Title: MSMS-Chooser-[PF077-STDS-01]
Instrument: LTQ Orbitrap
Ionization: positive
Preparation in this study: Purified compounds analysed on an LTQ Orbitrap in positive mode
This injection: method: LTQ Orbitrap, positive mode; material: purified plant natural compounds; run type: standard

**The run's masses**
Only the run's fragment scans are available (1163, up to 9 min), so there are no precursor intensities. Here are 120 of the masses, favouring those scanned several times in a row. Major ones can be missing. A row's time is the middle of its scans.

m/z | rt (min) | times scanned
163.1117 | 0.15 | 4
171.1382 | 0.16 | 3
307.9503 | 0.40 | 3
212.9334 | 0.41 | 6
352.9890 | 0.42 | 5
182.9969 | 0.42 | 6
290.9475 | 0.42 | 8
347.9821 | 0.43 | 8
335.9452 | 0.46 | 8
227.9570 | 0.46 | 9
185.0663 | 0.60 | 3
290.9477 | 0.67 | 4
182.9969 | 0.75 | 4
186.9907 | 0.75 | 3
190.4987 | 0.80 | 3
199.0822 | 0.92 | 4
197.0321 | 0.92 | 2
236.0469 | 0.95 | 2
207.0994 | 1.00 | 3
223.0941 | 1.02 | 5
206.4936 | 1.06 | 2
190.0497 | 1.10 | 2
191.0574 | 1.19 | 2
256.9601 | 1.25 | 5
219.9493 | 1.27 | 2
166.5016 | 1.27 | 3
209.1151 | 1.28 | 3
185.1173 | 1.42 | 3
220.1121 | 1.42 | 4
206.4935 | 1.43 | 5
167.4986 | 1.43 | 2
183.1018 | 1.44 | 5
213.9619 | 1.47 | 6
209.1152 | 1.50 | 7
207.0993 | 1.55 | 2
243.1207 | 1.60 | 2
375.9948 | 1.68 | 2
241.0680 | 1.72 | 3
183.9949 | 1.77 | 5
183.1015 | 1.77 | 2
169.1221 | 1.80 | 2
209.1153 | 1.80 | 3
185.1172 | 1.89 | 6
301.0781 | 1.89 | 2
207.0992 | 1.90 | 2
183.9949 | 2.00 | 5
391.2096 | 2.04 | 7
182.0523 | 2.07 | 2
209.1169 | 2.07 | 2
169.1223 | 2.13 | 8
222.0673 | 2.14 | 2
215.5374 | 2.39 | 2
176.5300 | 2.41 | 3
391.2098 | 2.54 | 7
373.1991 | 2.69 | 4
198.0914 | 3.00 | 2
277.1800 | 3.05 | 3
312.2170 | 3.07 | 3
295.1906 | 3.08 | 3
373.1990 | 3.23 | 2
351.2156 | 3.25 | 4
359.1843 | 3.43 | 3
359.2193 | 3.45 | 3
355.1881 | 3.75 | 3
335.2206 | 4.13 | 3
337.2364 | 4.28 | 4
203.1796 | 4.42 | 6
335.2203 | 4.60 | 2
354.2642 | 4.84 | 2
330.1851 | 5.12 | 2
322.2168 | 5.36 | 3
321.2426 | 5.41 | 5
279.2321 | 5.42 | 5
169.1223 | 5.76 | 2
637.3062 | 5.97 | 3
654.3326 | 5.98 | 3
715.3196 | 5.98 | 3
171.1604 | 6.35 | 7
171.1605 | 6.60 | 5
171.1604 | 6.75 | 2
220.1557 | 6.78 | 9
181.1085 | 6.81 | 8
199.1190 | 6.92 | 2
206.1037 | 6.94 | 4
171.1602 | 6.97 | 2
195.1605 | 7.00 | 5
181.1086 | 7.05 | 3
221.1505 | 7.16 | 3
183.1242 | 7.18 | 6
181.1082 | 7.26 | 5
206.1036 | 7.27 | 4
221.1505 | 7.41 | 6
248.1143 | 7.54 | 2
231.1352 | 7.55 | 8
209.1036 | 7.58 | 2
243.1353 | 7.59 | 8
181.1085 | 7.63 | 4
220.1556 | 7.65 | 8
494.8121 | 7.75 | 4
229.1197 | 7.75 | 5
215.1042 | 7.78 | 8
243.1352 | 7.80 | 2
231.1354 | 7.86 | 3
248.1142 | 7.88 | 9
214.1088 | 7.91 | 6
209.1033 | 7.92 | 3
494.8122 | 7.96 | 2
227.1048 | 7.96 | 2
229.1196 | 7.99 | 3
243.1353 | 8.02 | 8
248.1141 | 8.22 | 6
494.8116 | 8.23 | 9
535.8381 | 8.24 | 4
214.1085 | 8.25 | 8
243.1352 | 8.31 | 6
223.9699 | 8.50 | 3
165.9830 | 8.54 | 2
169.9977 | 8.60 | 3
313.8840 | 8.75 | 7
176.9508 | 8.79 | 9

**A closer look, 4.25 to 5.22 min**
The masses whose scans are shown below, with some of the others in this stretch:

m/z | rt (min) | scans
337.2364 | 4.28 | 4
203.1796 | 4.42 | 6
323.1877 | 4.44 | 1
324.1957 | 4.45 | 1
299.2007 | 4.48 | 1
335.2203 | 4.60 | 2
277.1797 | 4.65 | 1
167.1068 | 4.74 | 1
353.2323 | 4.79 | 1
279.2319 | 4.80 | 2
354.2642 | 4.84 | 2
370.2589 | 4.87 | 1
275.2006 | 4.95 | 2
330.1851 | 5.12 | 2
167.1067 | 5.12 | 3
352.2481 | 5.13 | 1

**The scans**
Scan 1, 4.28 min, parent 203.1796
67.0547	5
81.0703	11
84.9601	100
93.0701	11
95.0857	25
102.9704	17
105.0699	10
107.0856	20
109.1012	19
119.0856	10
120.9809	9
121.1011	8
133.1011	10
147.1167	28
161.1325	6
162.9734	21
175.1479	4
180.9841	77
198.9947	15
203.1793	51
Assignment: Ion formula C15H23+; adduct and structure open. Much of the strong signal is not assigned to this ion.

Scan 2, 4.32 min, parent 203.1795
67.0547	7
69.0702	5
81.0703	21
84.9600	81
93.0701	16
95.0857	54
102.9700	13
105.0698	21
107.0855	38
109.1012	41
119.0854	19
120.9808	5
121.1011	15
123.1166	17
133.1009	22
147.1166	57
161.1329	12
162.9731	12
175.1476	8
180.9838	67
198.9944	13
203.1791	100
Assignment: Ion formula C15H23+; adduct and structure open.
Annotated peaks: 67.0547 = C5H7+; 69.0702 = C5H9+; 81.0703 = C6H9+; 93.0701 = C7H9+; 95.0857 = C7H11+; 105.0698 = C8H9+; 107.0855 = C8H11+; 109.1012 = C8H13+; 119.0854 = C9H11+; 121.1011 = C9H13+; 123.1166 = C9H15+; 133.1009 = C10H13+; 147.1166 = C11H15+; 161.1329 = C12H17+; 175.1476 = C13H19+; 203.1791 = precursor

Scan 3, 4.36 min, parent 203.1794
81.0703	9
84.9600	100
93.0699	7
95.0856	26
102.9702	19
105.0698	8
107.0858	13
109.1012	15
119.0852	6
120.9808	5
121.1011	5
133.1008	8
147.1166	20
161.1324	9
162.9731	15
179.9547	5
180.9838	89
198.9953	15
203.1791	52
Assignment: Ion formula C15H23+; adduct and structure open. Much of the strong signal is not assigned to this ion.

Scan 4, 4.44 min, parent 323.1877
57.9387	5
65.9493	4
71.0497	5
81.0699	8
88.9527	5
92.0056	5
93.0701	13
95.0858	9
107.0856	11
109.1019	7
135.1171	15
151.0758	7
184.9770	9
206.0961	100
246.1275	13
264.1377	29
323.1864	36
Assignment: Ranked ion formulas (unconfirmed): C19H23N4O+, score 0.19. Low-mass fragments fit 135.1171 C10H15+, 109.1019 C8H13+, 107.0856 C8H11+, 95.0858 C7H11+, 93.0701 C7H9+, 81.0699 C6H9+.

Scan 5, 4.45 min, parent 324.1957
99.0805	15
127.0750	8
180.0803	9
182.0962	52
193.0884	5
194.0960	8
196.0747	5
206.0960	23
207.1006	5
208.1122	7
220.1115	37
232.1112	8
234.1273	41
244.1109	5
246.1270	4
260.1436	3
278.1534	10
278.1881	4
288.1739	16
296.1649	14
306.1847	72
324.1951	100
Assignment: C21H26NO2+; most likely C21H25NO2 as [M+H]+. No structure assigned.
Annotated peaks: 99.0805 = C6H11O+; 127.0750 = C7H11O2+; 180.0803 = C13H10N+; 182.0962 = C13H12N+; 194.0960 = C14H12N+; 196.0747 = C13H10NO+; 206.0960 = C15H12N+; 208.1122 = C15H14N+; 220.1115 = C16H14N+; 234.1273 = C17H16N+; 244.1109 = C18H14N+; 246.1270 = C18H16N+; 260.1436 = C19H18N+; 278.1534 = C19H20NO+; 278.1881 = C20H24N+; 288.1739 = C21H22N+; 296.1649 = C19H22NO2+; 306.1847 = C21H24NO+; 324.1951 = precursor

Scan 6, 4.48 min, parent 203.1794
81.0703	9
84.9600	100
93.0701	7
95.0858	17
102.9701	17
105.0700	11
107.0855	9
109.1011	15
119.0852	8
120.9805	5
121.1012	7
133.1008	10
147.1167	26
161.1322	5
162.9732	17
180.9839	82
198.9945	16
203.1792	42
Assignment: Ion formula C15H23+; adduct and structure open. Much of the strong signal is not assigned to this ion.

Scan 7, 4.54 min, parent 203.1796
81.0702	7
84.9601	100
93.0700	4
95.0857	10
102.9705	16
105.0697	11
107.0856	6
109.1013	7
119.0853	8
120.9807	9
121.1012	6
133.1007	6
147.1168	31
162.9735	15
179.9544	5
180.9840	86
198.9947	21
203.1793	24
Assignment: Ion formula C15H23+; adduct and structure open. Much of the strong signal is not assigned to this ion.

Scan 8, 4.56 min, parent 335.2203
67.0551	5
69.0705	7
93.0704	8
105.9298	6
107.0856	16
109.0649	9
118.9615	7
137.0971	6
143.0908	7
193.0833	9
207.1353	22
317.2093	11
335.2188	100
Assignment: Ranked ion formulas (unconfirmed): C15H31N2O6+, score 0.44; C18H32NaO4+, score 0.13. Mass differences fit H2O to 317.2093. Low-mass fragments fit 137.0971 C9H13O+, 107.0856 C8H11+, 93.0704 C7H9+, 69.0705 C5H9+, 67.0551 C5H7+.

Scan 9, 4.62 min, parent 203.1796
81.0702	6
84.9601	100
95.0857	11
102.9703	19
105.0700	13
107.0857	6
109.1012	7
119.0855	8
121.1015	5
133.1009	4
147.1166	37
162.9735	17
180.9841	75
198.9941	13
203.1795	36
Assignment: Ion formula C15H23+; adduct and structure open. Much of the strong signal is not assigned to this ion.

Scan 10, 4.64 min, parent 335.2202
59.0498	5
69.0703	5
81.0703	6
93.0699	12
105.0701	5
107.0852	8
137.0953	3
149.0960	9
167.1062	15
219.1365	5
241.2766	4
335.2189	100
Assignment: Ion formula probably C20H31O4+. This spectrum alone may not be enough to confirm it.
Annotated peaks: 59.0498 = C3H7O+; 69.0703 = C5H9+; 81.0703 = C6H9+; 93.0699 = C7H9+; 105.0701 = C8H9+; 107.0852 = C8H11+; 137.0953 = C9H13O+; 149.0960 = C10H13O+; 167.1062 = C10H15O2+; 219.1365 = C14H19O2+; 335.2189 = precursor

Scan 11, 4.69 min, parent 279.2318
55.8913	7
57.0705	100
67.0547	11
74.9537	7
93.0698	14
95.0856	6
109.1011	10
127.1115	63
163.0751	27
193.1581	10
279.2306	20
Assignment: Ion formula probably C18H31O2+. A better scan would help confirm this.
Annotated peaks: 57.0705 = C4H9+; 67.0547 = C5H7+; 93.0698 = C7H9+; 95.0856 = C7H11+; 109.1011 = C8H13+; 127.1115 = C8H15O+; 193.1581 = C13H21O+; 279.2306 = precursor

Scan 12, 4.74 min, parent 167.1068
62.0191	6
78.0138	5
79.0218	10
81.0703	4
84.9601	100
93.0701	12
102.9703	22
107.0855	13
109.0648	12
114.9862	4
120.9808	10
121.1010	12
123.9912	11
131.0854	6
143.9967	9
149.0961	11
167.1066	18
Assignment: C10H15O2+; most likely C10H14O2 as [M+H]+. No structure assigned. Much of the strong signal is not assigned to this ion.

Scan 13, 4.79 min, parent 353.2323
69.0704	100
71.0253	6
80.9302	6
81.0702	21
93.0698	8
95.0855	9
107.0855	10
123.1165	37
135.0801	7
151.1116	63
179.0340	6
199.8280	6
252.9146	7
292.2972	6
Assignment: Ion formula probably C20H33O5+.
Annotated peaks: 69.0704 = C5H9+; 81.0702 = C6H9+; 93.0698 = C7H9+; 95.0855 = C7H11+; 107.0855 = C8H11+; 123.1165 = C9H15+; 135.0801 = C9H11O+; 151.1116 = C10H15O+; 179.0340 = C9H7O4+

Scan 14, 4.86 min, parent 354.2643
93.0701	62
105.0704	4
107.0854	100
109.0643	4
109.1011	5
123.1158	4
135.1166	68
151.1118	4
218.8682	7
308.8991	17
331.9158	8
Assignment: Ion formula C20H36NO4+; adduct and structure open.
Annotated peaks: 93.0701 = C7H9+; 105.0704 = C8H9+; 107.0854 = C8H11+; 109.0643 = C7H9O+; 109.1011 = C8H13+; 123.1158 = C9H15+; 135.1166 = C10H15+; 151.1118 = C10H15O+

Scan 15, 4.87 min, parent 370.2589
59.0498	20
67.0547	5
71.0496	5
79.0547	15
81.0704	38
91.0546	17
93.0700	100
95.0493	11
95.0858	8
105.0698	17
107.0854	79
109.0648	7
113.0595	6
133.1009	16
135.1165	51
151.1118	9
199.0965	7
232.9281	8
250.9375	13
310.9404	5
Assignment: C20H36NO5+; most likely C20H32O5 as [M+NH4]+. No structure assigned.
Annotated peaks: 59.0498 = C3H7O+; 67.0547 = C5H7+; 71.0496 = C4H7O+; 79.0547 = C6H7+; 81.0704 = C6H9+; 91.0546 = C7H7+; 93.0700 = C7H9+; 95.0493 = C6H7O+; 95.0858 = C7H11+; 105.0698 = C8H9+; 107.0854 = C8H11+; 109.0648 = C7H9O+; 113.0595 = C6H9O2+; 133.1009 = C10H13+; 135.1165 = C10H15+; 151.1118 = C10H15O+; 199.0965 = C10H15O4+

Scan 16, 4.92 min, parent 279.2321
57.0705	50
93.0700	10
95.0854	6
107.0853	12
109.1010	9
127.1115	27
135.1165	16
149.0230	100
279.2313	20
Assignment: Low-mass fragments fit 109.1010 C8H13+, 107.0853 C8H11+, 95.0854 C7H11+, 93.0700 C7H9+, 57.0705 C4H9+.

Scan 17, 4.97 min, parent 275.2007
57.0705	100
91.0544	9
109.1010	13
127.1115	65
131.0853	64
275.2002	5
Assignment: Ion formula C18H27O2+; adduct and structure open.
Annotated peaks: 57.0705 = C4H9+; 91.0544 = C7H7+; 109.1010 = C8H13+; 127.1115 = C8H15O+; 131.0853 = C10H11+; 275.2002 = precursor

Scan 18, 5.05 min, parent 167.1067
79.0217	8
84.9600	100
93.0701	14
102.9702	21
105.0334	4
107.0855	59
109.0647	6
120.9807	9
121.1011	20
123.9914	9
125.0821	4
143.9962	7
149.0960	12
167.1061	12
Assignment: Ion formula C10H15O2+; adduct and structure open. Much of the strong signal is not assigned to this ion.

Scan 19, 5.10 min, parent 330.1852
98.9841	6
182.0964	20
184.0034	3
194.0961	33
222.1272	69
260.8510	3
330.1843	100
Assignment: Ranked ion formulas (unconfirmed): C23H24NO+, score 0.85. Top candidate: [M+H]+ of C23H23NO. Under C23H24NO+: assigned ions: 222.1272 C16H16N+, 194.0961 C14H12N+, 182.0964 C13H12N+.

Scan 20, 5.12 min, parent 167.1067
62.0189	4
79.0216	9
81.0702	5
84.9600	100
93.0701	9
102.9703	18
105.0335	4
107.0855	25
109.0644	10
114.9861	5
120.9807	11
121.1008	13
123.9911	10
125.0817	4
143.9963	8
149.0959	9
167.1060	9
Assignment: C10H15O2+; most likely C10H14O2 as [M+H]+. No structure assigned. Much of the strong signal is not assigned to this ion.

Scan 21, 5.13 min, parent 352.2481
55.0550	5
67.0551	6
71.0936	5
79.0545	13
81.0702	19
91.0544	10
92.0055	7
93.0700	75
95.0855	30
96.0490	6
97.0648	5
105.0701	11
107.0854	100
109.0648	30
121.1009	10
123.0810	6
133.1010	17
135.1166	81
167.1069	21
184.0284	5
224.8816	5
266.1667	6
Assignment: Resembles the [M+NH4]+ spectrum of 14-hydroxy-14-(hydroxymethyl)-5,9-dimethyltetracyclo[11.2.1.0,.0,]hexadecane-5-carboxylic acid (CC1(C(=O)O)CCCC2(C)C3CCC4CC3(CCC12)CC4(O)CO, m/z 354.2639); the precursor differs by -H2. So [M+NH4]+ of C20H30O4. The link is tentative.
Annotated peaks: 55.0550 = C4H7+; 67.0551 = C5H7+; 79.0545 = C6H7+; 81.0702 = C6H9+; 91.0544 = C7H7+; 93.0700 = C7H9+; 95.0855 = C7H11+; 97.0648 = C6H9O+; 105.0701 = C8H9+; 107.0854 = C8H11+; 109.0648 = C7H9O+; 121.1009 = C9H13+; 123.0810 = C8H11O+; 133.1010 = C10H13+; 135.1166 = C10H15+

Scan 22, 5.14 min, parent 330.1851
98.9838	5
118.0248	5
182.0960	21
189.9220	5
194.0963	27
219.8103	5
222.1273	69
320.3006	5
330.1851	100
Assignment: Ranked ion formulas (unconfirmed): C23H24NO+, score 0.70; C15H28N3O3S+, score 0.12. Under C23H24NO+: peaks explained: 222.1273 C16H16N+, 194.0963 C14H12N+, 182.0960 C13H12N+.

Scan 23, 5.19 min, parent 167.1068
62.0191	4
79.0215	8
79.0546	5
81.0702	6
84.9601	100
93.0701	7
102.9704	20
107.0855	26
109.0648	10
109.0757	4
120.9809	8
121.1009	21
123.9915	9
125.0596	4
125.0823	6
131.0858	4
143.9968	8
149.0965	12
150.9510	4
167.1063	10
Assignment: C10H15O2+; most likely C10H14O2 as [M+H]+. No structure assigned. Much of the strong signal is not assigned to this ion.

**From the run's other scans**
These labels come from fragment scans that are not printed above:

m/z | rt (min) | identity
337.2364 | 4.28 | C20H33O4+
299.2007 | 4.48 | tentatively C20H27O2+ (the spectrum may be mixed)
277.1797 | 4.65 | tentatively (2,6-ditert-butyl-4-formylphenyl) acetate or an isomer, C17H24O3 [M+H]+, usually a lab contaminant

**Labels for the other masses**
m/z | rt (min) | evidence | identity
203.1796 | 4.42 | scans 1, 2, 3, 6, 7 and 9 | probably C15H23+ (the spectrum may be mixed)
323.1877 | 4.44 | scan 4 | not assigned
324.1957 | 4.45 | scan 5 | probably C21H25NO2 [M+H]+
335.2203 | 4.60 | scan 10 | tentatively C20H31O4+
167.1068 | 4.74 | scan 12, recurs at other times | probably C10H14O2 [M+H]+ (the spectrum may be mixed) (perhaps background, or a peak's tail)
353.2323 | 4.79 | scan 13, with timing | probably [M+H]+ of the molecule that gives 370.2589 (C20H32O5)
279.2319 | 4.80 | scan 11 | tentatively C18H31O2+
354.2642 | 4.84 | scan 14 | C20H36NO4+
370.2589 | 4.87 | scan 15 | probably C20H32O5 [M+NH4]+
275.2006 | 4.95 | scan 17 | C18H27O2+
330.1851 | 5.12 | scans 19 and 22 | not assigned
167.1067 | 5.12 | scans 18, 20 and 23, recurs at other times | probably C10H14O2 [M+H]+ (the spectrum may be mixed) (perhaps background, or a peak's tail)
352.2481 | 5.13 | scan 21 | probably C20H30O4 [M+NH4]+

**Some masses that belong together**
- At 4.87 min, 2 masses probably come from one molecule, C20H32O5: 370.2589 [M+NH4]+ and 353.2323 [M+H]+.